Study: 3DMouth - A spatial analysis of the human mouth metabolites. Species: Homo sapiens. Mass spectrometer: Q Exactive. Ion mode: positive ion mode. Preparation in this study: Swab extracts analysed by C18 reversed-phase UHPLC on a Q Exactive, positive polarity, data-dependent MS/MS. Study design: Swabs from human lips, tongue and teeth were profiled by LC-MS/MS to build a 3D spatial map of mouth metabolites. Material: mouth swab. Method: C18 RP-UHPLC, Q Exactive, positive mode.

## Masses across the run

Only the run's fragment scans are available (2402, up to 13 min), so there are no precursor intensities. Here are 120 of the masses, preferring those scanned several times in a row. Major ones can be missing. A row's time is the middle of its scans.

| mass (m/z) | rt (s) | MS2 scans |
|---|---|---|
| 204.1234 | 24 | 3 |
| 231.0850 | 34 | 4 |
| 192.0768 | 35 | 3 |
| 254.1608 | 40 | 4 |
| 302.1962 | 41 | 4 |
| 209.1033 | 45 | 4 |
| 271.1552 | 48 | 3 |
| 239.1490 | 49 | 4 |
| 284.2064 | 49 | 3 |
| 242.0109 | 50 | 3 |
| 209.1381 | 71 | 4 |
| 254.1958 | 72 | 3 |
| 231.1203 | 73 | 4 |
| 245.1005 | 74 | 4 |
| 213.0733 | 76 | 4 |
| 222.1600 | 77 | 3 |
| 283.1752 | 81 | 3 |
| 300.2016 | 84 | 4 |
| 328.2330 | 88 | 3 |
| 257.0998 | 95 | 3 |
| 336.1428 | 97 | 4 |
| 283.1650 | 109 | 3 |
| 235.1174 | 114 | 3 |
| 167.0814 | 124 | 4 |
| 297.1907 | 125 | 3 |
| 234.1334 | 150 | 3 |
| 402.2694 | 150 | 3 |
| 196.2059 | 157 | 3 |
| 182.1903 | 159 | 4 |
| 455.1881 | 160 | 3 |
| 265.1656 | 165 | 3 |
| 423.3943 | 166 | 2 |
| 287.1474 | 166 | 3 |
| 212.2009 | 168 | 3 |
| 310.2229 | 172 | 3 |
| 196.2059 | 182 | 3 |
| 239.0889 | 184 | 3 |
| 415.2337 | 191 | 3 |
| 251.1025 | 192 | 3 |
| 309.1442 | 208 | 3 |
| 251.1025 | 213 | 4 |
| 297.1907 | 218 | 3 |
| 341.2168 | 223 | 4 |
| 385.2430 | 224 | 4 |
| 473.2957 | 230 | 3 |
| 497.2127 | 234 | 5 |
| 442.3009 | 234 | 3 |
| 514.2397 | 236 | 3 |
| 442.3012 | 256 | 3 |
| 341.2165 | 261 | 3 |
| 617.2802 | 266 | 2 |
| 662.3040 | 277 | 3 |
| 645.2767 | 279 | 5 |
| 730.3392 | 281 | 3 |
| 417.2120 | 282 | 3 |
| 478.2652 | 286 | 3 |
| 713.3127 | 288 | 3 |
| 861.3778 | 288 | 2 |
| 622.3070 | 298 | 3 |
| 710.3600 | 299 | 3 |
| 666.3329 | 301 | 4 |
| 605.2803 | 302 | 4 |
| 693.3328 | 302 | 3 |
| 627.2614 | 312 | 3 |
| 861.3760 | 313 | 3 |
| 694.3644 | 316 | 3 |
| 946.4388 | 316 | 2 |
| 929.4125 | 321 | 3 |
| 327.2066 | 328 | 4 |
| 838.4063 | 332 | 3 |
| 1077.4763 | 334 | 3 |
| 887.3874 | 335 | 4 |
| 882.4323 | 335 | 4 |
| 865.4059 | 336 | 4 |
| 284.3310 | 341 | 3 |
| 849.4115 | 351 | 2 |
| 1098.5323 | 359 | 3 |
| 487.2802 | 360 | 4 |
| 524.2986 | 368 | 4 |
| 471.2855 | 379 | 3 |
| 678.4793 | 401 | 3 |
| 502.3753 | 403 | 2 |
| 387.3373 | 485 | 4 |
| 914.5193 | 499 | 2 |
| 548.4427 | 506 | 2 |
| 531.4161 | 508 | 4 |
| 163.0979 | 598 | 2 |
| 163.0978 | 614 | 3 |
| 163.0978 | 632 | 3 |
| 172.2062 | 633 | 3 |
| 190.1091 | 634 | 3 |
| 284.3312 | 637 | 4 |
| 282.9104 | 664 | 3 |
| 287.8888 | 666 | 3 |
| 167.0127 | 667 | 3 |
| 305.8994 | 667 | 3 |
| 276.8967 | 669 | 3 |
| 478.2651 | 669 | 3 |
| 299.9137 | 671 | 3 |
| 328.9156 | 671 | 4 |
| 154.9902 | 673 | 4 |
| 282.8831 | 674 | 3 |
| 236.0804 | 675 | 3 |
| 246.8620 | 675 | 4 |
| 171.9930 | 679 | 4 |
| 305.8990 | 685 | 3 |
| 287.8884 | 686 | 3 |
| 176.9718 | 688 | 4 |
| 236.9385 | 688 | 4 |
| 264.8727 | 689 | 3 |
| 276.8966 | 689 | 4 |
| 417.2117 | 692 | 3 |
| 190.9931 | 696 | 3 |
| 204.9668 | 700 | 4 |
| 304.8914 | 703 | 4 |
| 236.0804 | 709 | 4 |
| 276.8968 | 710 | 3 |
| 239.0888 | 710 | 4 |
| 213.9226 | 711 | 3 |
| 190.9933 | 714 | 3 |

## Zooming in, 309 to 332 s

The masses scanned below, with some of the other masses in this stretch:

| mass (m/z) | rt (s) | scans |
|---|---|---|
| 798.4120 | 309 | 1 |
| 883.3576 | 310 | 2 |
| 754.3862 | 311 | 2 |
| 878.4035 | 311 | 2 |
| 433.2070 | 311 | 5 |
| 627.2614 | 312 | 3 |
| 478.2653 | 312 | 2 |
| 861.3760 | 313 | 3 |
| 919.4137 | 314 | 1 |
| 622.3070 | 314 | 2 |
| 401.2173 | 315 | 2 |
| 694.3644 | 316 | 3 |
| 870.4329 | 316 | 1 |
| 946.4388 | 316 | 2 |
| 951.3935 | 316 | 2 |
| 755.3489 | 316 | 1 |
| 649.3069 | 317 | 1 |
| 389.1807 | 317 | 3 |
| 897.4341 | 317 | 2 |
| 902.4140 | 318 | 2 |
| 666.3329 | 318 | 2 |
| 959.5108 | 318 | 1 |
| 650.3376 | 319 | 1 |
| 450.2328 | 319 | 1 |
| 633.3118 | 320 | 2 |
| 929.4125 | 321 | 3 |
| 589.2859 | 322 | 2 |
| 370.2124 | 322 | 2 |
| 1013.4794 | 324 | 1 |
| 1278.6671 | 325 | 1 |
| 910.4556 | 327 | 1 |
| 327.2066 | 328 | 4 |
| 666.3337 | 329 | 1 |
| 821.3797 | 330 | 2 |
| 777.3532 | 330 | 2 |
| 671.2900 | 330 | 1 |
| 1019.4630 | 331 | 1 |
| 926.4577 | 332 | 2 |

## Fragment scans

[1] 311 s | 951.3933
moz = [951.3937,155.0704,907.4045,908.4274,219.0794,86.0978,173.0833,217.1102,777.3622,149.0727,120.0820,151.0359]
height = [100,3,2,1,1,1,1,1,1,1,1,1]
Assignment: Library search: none. Formula: undetermined. Precursor loses CO2 to 907.4045. Low-mass fragments fit 86.0978 C5H12N+. Possible markers: 86.0978 (leucine or isoleucine immonium).

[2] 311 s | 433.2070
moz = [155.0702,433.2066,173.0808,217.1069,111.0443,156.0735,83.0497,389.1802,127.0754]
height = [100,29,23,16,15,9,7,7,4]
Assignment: Tentatively 1,4,7,14,17,20-hexaoxacyclohexacosane-8,13,21,26-tetrone, O=C1CCCCC(=O)OCCOCCOC(=O)CCCCC(=O)OCCOCCO1 (C20H32O10, [M+H]+). (p = 0.67). Class: Carboxylic acids and derivatives.
Candidates for C20H32O10 [M+H]+, with the chance of each: 0.67 1,4,7,14,17,20-hexaoxacyclohexacosane-8,13,21,26-tetrone, O=C1CCCCC(=O)OCCOCCOC(=O)CCCCC(=O)OCCOCCO1; 0.33 not listed
Peak assignments: 433.2066: precursor; 389.1802: C18H29O9+ (loss of C2H4O); 217.1069: C10H17O5+; 127.0754: C7H11O2+; 111.0443: C6H7O2+; 83.0497: C5H7O+

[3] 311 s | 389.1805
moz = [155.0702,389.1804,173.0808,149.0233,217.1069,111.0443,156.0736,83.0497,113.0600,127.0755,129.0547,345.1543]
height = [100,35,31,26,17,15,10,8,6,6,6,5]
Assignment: Tentatively 1,4,7,14,17-pentaoxacyclotricosane-8,13,18,23-tetrone, O=C1CCCCC(=O)OCCOC(=O)CCCCC(=O)OCCOCCO1 (C18H28O9, [M+H]+). (p = 0.65).
Candidates for C18H28O9 [M+H]+, with the chance of each: 0.65 1,4,7,14,17-pentaoxacyclotricosane-8,13,18,23-tetrone, O=C1CCCCC(=O)OCCOC(=O)CCCCC(=O)OCCOCCO1; 0.35 not listed
Peak assignments: 389.1804: precursor; 345.1543: C16H25O8+ (loss of C2H4O); 217.1069: C10H17O5+; 149.0233: C8H5O3+; 129.0547: C6H9O3+; 127.0755: C7H11O2+; 113.0600: C6H9O2+; 111.0443: C6H7O2+; 83.0497: C5H7O+

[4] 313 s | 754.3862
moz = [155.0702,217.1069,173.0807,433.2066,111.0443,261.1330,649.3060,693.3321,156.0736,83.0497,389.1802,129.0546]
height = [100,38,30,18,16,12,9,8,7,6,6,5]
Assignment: C34H60NO17+; most likely C34H56O17 as [M+NH4]+. No structure assigned. (p = 0.84).
Peak assignments: 693.3321: C32H53O16+ (loss of C2H7NO); 649.3060: C30H49O15+; 433.2066: C20H33O10+; 261.1330: C12H21O6+; 217.1069: C10H17O5+; 129.0546: C6H9O3+; 111.0443: C6H7O2+; 83.0497: C5H7O+

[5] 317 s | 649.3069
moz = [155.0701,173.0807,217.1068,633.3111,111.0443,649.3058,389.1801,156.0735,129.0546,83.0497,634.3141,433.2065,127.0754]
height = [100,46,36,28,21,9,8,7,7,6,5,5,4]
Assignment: Tentative composition C30H49O15+. (p = 0.66).
Candidates for C30H48O15 [M+H]+, with the chance of each: 0.22 O=C1CCCCC(=O)OCCOCCOC(=O)CCCCC(=O)OCCOCCOC(=O)CCCCC(=O)OCCOCCO1 (in silico); 0.78 not listed
Peak assignments: 649.3058: precursor; 433.2065: C20H33O10+; 389.1801: C18H29O9+; 217.1068: C10H17O5+; 129.0546: C6H9O3+; 127.0754: C7H11O2+; 111.0443: C6H7O2+; 83.0497: C5H7O+

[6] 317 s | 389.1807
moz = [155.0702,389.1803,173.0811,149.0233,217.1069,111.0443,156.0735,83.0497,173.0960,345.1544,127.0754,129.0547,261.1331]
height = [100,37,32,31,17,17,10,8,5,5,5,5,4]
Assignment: Tentatively 1,4,7,14,17-pentaoxacyclotricosane-8,13,18,23-tetrone, O=C1CCCCC(=O)OCCOC(=O)CCCCC(=O)OCCOCCO1 (C18H28O9, [M+H]+). (p = 0.65).
Candidates for C18H28O9 [M+H]+, with the chance of each: 0.65 1,4,7,14,17-pentaoxacyclotricosane-8,13,18,23-tetrone, O=C1CCCCC(=O)OCCOC(=O)CCCCC(=O)OCCOCCO1; 0.35 not listed
Peak assignments: 389.1803: precursor; 345.1544: C16H25O8+ (loss of C2H4O); 261.1331: C12H21O6+; 217.1069: C10H17O5+; 173.0960: C12H13O+; 149.0233: C8H5O3+; 129.0547: C6H9O3+; 127.0754: C7H11O2+; 111.0443: C6H7O2+; 83.0497: C5H7O+

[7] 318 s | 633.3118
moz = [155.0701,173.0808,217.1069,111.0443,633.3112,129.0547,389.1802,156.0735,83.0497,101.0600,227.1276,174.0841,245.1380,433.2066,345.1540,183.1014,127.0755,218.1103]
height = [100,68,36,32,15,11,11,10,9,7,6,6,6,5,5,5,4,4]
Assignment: Tentative composition C30H49O14+. (p = 0.69).
Peak assignments: 633.3112: precursor; 433.2066: C20H33O10+; 389.1802: C18H29O9+; 345.1540: C16H25O8+; 245.1380: C12H21O5+; 227.1276: C12H19O4+; 217.1069: C10H17O5+; 183.1014: C10H15O3+; 129.0547: C6H9O3+; 127.0755: C7H11O2+; 111.0443: C6H7O2+; 101.0600: C5H9O2+; 83.0497: C5H7O+

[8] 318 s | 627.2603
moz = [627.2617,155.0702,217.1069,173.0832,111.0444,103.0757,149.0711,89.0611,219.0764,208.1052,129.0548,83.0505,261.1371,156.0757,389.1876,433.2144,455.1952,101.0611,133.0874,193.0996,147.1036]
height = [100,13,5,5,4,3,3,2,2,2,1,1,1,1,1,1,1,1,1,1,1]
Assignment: Tentative composition C28H44NaO14+. This ion alone may not settle the call. (p = 0.70).
Peak assignments: 627.2617: precursor; 261.1371: C12H21O6+; 147.1036: C7H15O3+; 129.0548: C6H9O3+; 111.0444: C6H7O2+; 103.0757: C5H11O2+; 101.0611: C5H9O2+; 89.0611: C4H9O2+; 83.0505: C5H7O+

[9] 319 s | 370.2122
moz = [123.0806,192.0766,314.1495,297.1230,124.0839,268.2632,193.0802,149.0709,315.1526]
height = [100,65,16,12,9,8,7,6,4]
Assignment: C21H28N3O3+; most likely C21H27N3O3 as [M+H]+. No structure assigned. (p = 0.87).
Peak assignments: 314.1495: C17H20N3O3+ (loss of C4H8); 297.1230: C17H17N2O3+ (loss of C4H11N); 192.0766: C9H10N3O2+; 149.0709: C8H9N2O+; 123.0806: C8H11O+

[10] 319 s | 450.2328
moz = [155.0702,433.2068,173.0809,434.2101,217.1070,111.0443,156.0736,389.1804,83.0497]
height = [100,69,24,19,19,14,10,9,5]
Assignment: [M+NH4]+ of C20H32O10, probably 1,4,7,14,17,20-hexaoxacyclohexacosane-8,13,21,26-tetrone, O=C1CCCCC(=O)OCCOCCOC(=O)CCCCC(=O)OCCOCCO1. (p = 0.74). Class: Carboxylic acids and derivatives.
Candidates for C20H32O10 [M+NH4]+, with the chance of each: 0.74 1,4,7,14,17,20-hexaoxacyclohexacosane-8,13,21,26-tetrone, O=C1CCCCC(=O)OCCOCCOC(=O)CCCCC(=O)OCCOCCO1; 0.26 not listed
Peak assignments: 433.2068: C20H33O10+ (loss of NH3); 389.1804: C18H29O9+ (loss of C2H7NO); 217.1070: C10H17O5+; 111.0443: C6H7O2+; 83.0497: C5H7O+

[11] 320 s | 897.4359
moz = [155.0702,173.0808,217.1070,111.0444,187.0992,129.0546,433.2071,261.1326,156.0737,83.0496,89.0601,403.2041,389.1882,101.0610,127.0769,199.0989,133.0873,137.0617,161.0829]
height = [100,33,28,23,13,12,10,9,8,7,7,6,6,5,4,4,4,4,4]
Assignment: Tentative composition C41H69O21+. This ion alone may not settle the call. (p = 0.52).
Peak assignments: 403.2041: C30H27O+; 389.1882: C29H25O+; 261.1326: C12H21O6+; 217.1070: C10H17O5+; 199.0989: C10H15O4+; 187.0992: C9H15O4+; 161.0829: C7H13O4+; 137.0617: C8H9O2+; 129.0546: C6H9O3+; 127.0769: C7H11O2+; 111.0444: C6H7O2+; 101.0610: C5H9O2+; 89.0601: C4H9O2+; 83.0496: C5H7O+

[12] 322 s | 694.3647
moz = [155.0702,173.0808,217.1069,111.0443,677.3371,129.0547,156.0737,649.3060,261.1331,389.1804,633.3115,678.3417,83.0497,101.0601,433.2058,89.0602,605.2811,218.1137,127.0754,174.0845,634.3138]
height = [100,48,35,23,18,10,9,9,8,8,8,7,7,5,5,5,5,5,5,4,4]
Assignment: Tentative composition C32H56NO15+. (p = 0.53).
Peak assignments: 677.3371: C32H53O15+ (loss of NH3); 649.3060: C30H49O15+ (loss of C2H7N); 634.3138: C29H48NO14+ (loss of C3H8O); 633.3115: C30H49O14+ (loss of C2H7NO); 605.2811: C28H45O14+ (loss of C4H11NO); 433.2058: C20H33O10+; 389.1804: C18H29O9+; 261.1331: C12H21O6+; 217.1069: C10H17O5+; 129.0547: C6H9O3+; 127.0754: C7H11O2+; 111.0443: C6H7O2+; 101.0601: C5H9O2+; 89.0602: C4H9O2+; 83.0497: C5H7O+

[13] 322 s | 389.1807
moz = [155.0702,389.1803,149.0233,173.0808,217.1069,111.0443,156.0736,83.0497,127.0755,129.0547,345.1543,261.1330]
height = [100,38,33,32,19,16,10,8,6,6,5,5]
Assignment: Tentatively 1,4,7,14,17-pentaoxacyclotricosane-8,13,18,23-tetrone, O=C1CCCCC(=O)OCCOC(=O)CCCCC(=O)OCCOCCO1 (C18H28O9, [M+H]+). (p = 0.65).
Candidates for C18H28O9 [M+H]+, with the chance of each: 0.65 1,4,7,14,17-pentaoxacyclotricosane-8,13,18,23-tetrone, O=C1CCCCC(=O)OCCOC(=O)CCCCC(=O)OCCOCCO1; 0.35 not listed
Peak assignments: 389.1803: precursor; 345.1543: C16H25O8+ (loss of C2H4O); 261.1330: C12H21O6+; 217.1069: C10H17O5+; 149.0233: C8H5O3+; 129.0547: C6H9O3+; 127.0755: C7H11O2+; 111.0443: C6H7O2+; 83.0497: C5H7O+

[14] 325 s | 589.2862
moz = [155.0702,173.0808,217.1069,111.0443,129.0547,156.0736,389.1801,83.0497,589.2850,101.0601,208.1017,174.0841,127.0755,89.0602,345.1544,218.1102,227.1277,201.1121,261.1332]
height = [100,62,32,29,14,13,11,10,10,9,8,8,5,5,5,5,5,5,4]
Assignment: Tentative composition C28H45O13+. (p = 0.85).
Peak assignments: 589.2850: precursor; 389.1801: C18H29O9+; 345.1544: C16H25O8+; 261.1332: C12H21O6+; 227.1277: C12H19O4+; 217.1069: C10H17O5+; 201.1121: C10H17O4+; 129.0547: C6H9O3+; 127.0755: C7H11O2+; 111.0443: C6H7O2+; 101.0601: C5H9O2+; 89.0602: C4H9O2+; 83.0497: C5H7O+

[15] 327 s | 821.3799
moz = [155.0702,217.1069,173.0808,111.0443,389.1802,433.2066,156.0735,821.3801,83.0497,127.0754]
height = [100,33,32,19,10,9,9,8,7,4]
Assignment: Tentative composition C38H61O19+. (p = 0.58).
Candidates for C38H60O19 [M+H]+, with the chance of each: 0.18 O=C1CCCCC(=O)OCCOCCOC(=O)CCCCC(=O)OCCOC(=O)CCCCC(=O)OCCOCCOC(=O)CCCCC(=O)OCCOCCO1 (in silico); 0.82 not listed
Peak assignments: 821.3801: precursor; 217.1069: C10H17O5+; 127.0754: C7H11O2+; 111.0443: C6H7O2+; 83.0497: C5H7O+

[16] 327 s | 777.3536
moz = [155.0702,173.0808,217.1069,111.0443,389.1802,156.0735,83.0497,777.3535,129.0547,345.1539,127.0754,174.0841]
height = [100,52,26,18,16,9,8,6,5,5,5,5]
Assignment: Tentative composition C36H57O18+. This ion alone may not settle the call. (p = 0.75).
Peak assignments: 777.3535: precursor; 345.1539: C16H25O8+; 217.1069: C10H17O5+; 129.0547: C6H9O3+; 127.0754: C7H11O2+; 111.0443: C6H7O2+; 83.0497: C5H7O+

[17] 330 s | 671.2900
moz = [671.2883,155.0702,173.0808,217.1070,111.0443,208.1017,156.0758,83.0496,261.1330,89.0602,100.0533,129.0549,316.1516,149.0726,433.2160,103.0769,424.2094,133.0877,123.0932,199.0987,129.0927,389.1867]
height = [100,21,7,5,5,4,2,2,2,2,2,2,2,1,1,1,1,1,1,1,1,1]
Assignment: C30H48NaO15+; most likely C30H48O15 as [M+Na]+. No structure assigned. (p = 0.89). Class: Carboxylic acids and derivatives. This ion alone may not settle the call.
Peak assignments: 671.2883: precursor; 433.2160: C22H34NaO7+; 199.0987: C10H15O4+; 129.0927: C7H13O2+; 129.0549: C6H9O3+; 111.0443: C6H7O2+; 103.0769: C5H11O2+; 89.0602: C4H9O2+; 83.0496: C5H7O+

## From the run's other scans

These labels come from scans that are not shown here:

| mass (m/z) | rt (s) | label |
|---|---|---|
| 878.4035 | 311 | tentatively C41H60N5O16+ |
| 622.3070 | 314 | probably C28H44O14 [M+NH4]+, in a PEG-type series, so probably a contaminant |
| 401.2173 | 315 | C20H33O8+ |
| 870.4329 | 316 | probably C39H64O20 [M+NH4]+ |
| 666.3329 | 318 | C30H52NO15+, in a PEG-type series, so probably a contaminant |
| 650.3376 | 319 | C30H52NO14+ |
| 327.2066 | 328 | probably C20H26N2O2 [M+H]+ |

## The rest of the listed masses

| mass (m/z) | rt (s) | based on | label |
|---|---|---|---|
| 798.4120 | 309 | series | probably an ethoxylated polymer, one of a series 44.026 Da apart in neutral mass |
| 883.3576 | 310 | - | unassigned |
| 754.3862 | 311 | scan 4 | probably C34H56O17 [M+NH4]+, in a PEG-type series, so probably a contaminant |
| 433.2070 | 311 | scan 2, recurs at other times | tentatively 1,4,7,14,17,20-hexaoxacyclohexacosane-8,13,21,26-tetrone, C20H32O10 [M+H]+, usually a lab contaminant (perhaps background, or a peak's tail) |
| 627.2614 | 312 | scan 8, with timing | probably [M+Na]+ of the molecule that gives 622.3070 (C28H44O14), in a PEG-type series, so probably a contaminant |
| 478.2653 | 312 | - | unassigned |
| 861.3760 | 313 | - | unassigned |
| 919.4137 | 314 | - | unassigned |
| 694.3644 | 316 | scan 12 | tentatively C32H56NO15+ |
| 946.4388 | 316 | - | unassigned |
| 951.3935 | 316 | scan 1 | unassigned |
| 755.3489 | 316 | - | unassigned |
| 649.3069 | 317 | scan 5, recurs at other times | tentatively C30H49O15+ (perhaps background, or a peak's tail) |
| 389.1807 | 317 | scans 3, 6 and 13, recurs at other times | tentatively 1,4,7,14,17-pentaoxacyclotricosane-8,13,18,23-tetrone, C18H28O9 [M+H]+, usually a lab contaminant (perhaps background, or a peak's tail) |
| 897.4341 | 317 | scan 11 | tentatively C41H69O21+ |
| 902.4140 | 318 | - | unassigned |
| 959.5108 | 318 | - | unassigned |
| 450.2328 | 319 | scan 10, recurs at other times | likely 1,4,7,14,17,20-hexaoxacyclohexacosane-8,13,21,26-tetrone, C20H32O10 [M+NH4]+, usually a lab contaminant (perhaps background, or a peak's tail) |
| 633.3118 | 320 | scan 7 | tentatively C30H49O14+ |
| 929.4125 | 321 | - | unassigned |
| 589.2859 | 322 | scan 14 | tentatively C28H45O13+ |
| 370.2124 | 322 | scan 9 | probably C21H27N3O3 [M+H]+ |
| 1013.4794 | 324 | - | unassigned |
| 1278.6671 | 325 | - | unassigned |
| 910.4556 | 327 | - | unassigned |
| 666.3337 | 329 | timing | probably [M+NH4]+ of the molecule that gives 671.2900 (C30H48O15) |
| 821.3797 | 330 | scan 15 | tentatively C38H61O19+, in a PEG-type series, so probably a contaminant |
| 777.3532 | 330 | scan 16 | tentatively C36H57O18+, in a PEG-type series, so probably a contaminant |
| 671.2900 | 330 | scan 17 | probably C30H48O15 [M+Na]+ |
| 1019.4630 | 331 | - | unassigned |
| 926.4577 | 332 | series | probably an ethoxylated polymer, one of a series 44.026 Da apart in neutral mass |

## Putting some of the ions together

- At 314 s, 2 masses probably come from one molecule, C28H44O14, in a PEG-type series, so probably a contaminant: 622.3070 [M+NH4]+ and 627.2614 [M+Na]+.
- At 330 s, 2 masses probably come from one molecule, C30H48O15: 671.2900 [M+Na]+ and 666.3337 [M+NH4]+.